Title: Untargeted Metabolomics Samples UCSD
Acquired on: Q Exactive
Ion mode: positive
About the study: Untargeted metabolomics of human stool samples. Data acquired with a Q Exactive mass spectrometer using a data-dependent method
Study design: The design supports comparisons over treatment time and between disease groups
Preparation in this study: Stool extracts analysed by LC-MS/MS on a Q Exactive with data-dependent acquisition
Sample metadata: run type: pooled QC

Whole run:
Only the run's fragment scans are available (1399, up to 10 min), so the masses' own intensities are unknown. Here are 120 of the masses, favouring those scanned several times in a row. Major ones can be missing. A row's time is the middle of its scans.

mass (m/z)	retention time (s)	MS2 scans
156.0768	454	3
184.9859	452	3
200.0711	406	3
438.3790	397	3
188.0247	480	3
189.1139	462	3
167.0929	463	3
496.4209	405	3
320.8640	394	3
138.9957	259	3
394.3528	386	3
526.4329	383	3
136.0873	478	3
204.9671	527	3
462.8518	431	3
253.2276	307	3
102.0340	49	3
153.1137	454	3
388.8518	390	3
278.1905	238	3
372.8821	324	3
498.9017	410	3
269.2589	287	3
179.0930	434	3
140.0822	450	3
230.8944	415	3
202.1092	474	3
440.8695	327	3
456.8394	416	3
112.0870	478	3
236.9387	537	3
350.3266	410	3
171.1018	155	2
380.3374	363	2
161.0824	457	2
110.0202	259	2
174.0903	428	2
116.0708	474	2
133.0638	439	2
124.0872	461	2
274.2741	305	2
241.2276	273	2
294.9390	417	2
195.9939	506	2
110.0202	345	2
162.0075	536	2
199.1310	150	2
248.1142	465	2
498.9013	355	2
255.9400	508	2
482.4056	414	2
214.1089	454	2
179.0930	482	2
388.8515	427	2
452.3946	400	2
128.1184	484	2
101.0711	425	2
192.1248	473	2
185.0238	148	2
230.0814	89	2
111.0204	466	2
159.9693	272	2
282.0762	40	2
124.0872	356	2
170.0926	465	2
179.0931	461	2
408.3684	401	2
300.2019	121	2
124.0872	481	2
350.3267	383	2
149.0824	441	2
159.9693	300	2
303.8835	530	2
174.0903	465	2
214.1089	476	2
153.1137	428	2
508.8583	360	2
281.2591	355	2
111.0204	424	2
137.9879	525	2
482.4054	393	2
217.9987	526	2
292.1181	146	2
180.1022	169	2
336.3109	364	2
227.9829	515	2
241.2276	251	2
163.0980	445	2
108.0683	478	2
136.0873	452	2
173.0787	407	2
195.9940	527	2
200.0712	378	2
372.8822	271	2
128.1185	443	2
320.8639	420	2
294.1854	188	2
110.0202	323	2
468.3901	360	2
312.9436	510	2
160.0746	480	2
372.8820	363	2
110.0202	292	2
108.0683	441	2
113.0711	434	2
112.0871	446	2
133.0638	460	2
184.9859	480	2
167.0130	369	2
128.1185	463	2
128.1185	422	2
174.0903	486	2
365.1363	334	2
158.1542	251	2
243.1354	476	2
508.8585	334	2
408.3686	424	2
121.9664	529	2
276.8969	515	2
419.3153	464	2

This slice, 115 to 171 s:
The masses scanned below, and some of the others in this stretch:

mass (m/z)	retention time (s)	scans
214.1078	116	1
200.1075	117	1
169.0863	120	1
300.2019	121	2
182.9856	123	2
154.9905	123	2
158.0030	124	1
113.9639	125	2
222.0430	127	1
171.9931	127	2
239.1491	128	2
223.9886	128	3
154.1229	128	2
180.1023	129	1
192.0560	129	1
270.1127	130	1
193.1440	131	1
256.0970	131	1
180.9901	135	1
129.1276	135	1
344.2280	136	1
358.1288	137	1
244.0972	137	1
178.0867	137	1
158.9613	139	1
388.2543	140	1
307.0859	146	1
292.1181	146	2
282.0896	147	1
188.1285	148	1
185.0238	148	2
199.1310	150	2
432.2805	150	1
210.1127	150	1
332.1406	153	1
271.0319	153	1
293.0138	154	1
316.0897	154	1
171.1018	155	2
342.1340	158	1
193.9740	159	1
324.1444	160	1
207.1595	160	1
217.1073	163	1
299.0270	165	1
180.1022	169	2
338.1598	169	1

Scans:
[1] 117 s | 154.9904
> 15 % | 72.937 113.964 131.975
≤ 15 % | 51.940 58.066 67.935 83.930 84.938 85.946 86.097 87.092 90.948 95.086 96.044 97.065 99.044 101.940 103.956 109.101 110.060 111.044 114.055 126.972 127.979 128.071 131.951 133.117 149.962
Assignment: Reads as inorganic or metal-containing ion.

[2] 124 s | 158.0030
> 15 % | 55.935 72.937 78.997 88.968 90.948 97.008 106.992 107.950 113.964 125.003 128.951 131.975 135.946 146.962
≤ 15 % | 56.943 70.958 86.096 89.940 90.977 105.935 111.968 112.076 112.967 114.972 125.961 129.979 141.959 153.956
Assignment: Reads as inorganic or metal-containing ion. This scan alone may not settle the call.

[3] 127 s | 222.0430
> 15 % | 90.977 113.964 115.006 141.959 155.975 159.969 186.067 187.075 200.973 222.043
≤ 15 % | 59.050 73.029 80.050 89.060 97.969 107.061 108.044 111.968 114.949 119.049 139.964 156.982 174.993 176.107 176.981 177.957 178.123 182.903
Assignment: Ion formula probably C10H9ClN3O+.

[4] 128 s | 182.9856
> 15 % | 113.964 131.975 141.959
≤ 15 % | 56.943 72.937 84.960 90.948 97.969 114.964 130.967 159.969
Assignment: Reads as inorganic or metal-containing ion.

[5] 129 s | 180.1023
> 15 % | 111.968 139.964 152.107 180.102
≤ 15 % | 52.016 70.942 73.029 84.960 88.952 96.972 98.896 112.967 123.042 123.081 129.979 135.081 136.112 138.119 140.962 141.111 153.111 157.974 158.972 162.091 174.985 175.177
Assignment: Ion C10H14NO2+, likely [M+H]+ of C10H13NO2; structure open.

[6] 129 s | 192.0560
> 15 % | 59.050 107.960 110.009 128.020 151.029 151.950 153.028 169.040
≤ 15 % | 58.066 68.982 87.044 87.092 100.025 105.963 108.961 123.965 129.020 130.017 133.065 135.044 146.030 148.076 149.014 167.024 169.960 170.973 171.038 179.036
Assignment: Unknown.

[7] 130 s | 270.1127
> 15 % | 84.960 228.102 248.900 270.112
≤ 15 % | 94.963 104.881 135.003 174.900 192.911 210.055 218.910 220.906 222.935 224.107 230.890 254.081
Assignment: Ion formula probably C16H16NO3+.

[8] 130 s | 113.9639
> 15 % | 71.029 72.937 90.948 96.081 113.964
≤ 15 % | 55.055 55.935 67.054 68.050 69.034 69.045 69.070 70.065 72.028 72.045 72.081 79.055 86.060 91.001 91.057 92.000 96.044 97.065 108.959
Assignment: Likely iron adduct ion: FeC2H4NO+.

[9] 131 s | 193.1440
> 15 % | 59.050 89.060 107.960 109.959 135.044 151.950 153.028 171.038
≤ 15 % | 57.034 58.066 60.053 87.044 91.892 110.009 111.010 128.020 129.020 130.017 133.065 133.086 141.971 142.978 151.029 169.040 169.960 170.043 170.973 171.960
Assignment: Ion formula probably C9H21O4+. This spectrum alone may not be enough to confirm it. Some main peaks are unassigned, so the spectrum may be mixed.

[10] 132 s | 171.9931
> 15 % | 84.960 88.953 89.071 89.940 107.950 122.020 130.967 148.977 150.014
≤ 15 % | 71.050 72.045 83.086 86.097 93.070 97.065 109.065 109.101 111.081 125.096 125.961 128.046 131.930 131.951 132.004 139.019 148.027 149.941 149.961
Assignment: Reads as inorganic or metal-containing ion.

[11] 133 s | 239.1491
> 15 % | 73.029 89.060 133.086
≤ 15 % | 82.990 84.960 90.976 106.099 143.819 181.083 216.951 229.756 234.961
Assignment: [M+H]+ of C10H22O6; best candidate, uncertain: pentaethylene glycol, OCCOCCOCCOCCOCCO.
Peak formulas, by exact mass: 133.086 C6H13O3+ loss of C4H10O3 | 89.060 C4H9O2+ loss of C6H14O4 | 73.029 C3H5O2+
Structure candidates for C10H22O6 [M+H]+, most likely first: pentaethylene glycol, OCCOCCOCCOCCOCCO, p=0.54 | not listed, p=0.46

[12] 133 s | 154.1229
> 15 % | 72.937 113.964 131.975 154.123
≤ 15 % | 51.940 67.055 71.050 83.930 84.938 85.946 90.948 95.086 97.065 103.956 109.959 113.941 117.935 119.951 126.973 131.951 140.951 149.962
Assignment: Reads as inorganic or metal-containing ion.

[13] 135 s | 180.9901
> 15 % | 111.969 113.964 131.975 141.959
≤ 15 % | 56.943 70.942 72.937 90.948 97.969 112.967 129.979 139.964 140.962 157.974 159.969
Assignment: Reads as inorganic or metal-containing ion.

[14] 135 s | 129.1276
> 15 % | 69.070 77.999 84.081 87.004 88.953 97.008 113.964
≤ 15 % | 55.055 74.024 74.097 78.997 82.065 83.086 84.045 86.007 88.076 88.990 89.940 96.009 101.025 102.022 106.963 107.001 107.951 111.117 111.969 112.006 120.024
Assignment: No confident match or formula.

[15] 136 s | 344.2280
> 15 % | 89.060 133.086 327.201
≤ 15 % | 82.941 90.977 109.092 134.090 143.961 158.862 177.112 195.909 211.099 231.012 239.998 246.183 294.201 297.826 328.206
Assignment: heptaethylene glycol, OCCOCCOCCOCCOCCOCCOCCO; C14H30O8, [M+NH4]+. No standard was run.
Peak formulas, by exact mass: 327.201 C14H31O8+ loss of NH3 | 177.112 C8H17O4+ (*CCOCCOCCOCCO) | 133.086 C6H13O3+ (*CCOCCOCCO) | 89.060 C4H9O2+ (*CCOCCO)
Structure candidates for C14H30O8 [M+NH4]+, most likely first: heptaethylene glycol, OCCOCCOCCOCCOCCOCCOCCO, p=0.93 | not listed, p=0.07

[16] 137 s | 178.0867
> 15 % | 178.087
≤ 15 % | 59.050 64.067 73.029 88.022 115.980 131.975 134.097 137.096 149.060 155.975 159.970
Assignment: Ion formula probably C10H12NO2+. This scan alone may not settle the call.

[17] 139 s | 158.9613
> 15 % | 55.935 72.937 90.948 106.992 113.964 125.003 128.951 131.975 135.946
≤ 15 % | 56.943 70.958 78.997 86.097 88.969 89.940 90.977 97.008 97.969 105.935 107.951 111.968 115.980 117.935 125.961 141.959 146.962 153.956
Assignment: Reads as salt cluster ion.

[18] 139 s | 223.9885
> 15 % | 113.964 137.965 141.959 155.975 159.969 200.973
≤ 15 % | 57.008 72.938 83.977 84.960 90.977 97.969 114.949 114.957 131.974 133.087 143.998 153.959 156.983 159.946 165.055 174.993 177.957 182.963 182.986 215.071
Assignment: Reads as inorganic or metal-containing ion.

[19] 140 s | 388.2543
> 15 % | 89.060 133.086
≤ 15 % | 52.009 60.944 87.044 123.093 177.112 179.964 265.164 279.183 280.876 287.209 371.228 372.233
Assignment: Likely Octaethylene glycol, OCCOCCOCCOCCOCCOCCOCCOCCO (C16H34O9, [M+NH4]+). Class: Organooxygen compounds.
Peak formulas, by exact mass: 371.228 C16H35O9+ loss of NH3 | 177.112 C8H17O4+ (*CCOCCOCCOCCO) | 133.086 C6H13O3+ (*CCOCCOCCO) | 89.060 C4H9O2+ (*CCOCCO)
Structure candidates for C16H34O9 [M+NH4]+, most likely first: Octaethylene glycol, OCCOCCOCCOCCOCCOCCOCCOCCO, p=0.88 | not listed, p=0.12

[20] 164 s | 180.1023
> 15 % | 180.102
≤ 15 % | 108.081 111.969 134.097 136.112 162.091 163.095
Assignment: Ion formula C10H14NO2+; adduct and structure open.
Peak formulas, by exact mass: 180.102 C10H14NO2+ precursor | 162.091 C10H12NO+ loss of H2O | 136.112 C9H14N+ loss of CO2 | 134.097 C9H12N+ loss of CH2O2 | 108.081 C7H10N+ loss of C3H4O2

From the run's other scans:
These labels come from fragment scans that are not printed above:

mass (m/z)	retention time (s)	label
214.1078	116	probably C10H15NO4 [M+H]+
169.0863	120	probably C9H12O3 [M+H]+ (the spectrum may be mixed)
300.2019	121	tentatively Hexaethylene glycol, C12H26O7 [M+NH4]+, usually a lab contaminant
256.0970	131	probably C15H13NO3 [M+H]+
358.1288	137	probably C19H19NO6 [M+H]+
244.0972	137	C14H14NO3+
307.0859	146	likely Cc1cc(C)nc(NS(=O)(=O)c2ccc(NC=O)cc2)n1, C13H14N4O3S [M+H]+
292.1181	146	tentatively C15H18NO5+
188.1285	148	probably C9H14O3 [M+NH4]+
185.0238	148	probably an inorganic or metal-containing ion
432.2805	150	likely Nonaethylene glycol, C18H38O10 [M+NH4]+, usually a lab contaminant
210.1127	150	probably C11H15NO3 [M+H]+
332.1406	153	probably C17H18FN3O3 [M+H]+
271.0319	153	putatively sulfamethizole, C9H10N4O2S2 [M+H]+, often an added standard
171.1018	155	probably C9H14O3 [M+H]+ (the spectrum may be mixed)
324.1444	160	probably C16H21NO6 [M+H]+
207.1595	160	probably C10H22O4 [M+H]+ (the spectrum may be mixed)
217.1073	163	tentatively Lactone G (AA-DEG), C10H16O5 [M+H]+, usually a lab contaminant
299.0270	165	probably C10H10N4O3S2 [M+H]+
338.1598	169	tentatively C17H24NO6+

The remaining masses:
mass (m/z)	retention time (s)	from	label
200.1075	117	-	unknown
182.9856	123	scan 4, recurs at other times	probably an inorganic or metal-containing ion (perhaps background, or a peak's tail)
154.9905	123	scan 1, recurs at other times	probably an inorganic or metal-containing ion (perhaps background, or a peak's tail)
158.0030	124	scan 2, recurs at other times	probably an inorganic or metal-containing ion (perhaps background, or a peak's tail)
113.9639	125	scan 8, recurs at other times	probably an iron adduct ion (perhaps background, or a peak's tail)
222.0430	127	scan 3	tentatively C10H9ClN3O+
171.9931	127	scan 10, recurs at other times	probably an inorganic or metal-containing ion (perhaps background, or a peak's tail)
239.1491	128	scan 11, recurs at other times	tentatively pentaethylene glycol, C10H22O6 [M+H]+, usually a lab contaminant (perhaps background, or a peak's tail)
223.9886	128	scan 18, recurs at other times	probably an inorganic or metal-containing ion (perhaps background, or a peak's tail)
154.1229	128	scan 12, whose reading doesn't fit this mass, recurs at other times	unknown (perhaps background, or a peak's tail)
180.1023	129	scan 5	probably C10H13NO2 [M+H]+
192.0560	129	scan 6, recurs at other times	unknown (perhaps background, or a peak's tail)
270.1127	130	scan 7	tentatively C16H16NO3+
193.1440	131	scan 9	tentatively C9H21O4+ (the spectrum may be mixed)
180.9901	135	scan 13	probably an inorganic or metal-containing ion
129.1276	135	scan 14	unknown
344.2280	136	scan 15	heptaethylene glycol, C14H30O8 [M+NH4]+, usually a lab contaminant
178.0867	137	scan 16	tentatively C10H12NO2+
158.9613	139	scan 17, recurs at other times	probably a salt cluster ion (perhaps background, or a peak's tail)
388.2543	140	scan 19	likely Octaethylene glycol, C16H34O9 [M+NH4]+, usually a lab contaminant
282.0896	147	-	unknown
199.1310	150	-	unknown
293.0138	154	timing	probably [M+Na]+ of the molecule that gives 271.0319 (putatively sulfamethizole), often an added standard
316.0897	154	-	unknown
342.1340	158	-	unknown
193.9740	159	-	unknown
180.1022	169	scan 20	C10H14NO2+

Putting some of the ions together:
- At 153 s, 2 masses probably come from one molecule, putatively sulfamethizole (C9H10N4O2S2), often an added standard: 271.0319 [M+H]+ and 293.0138 [M+Na]+.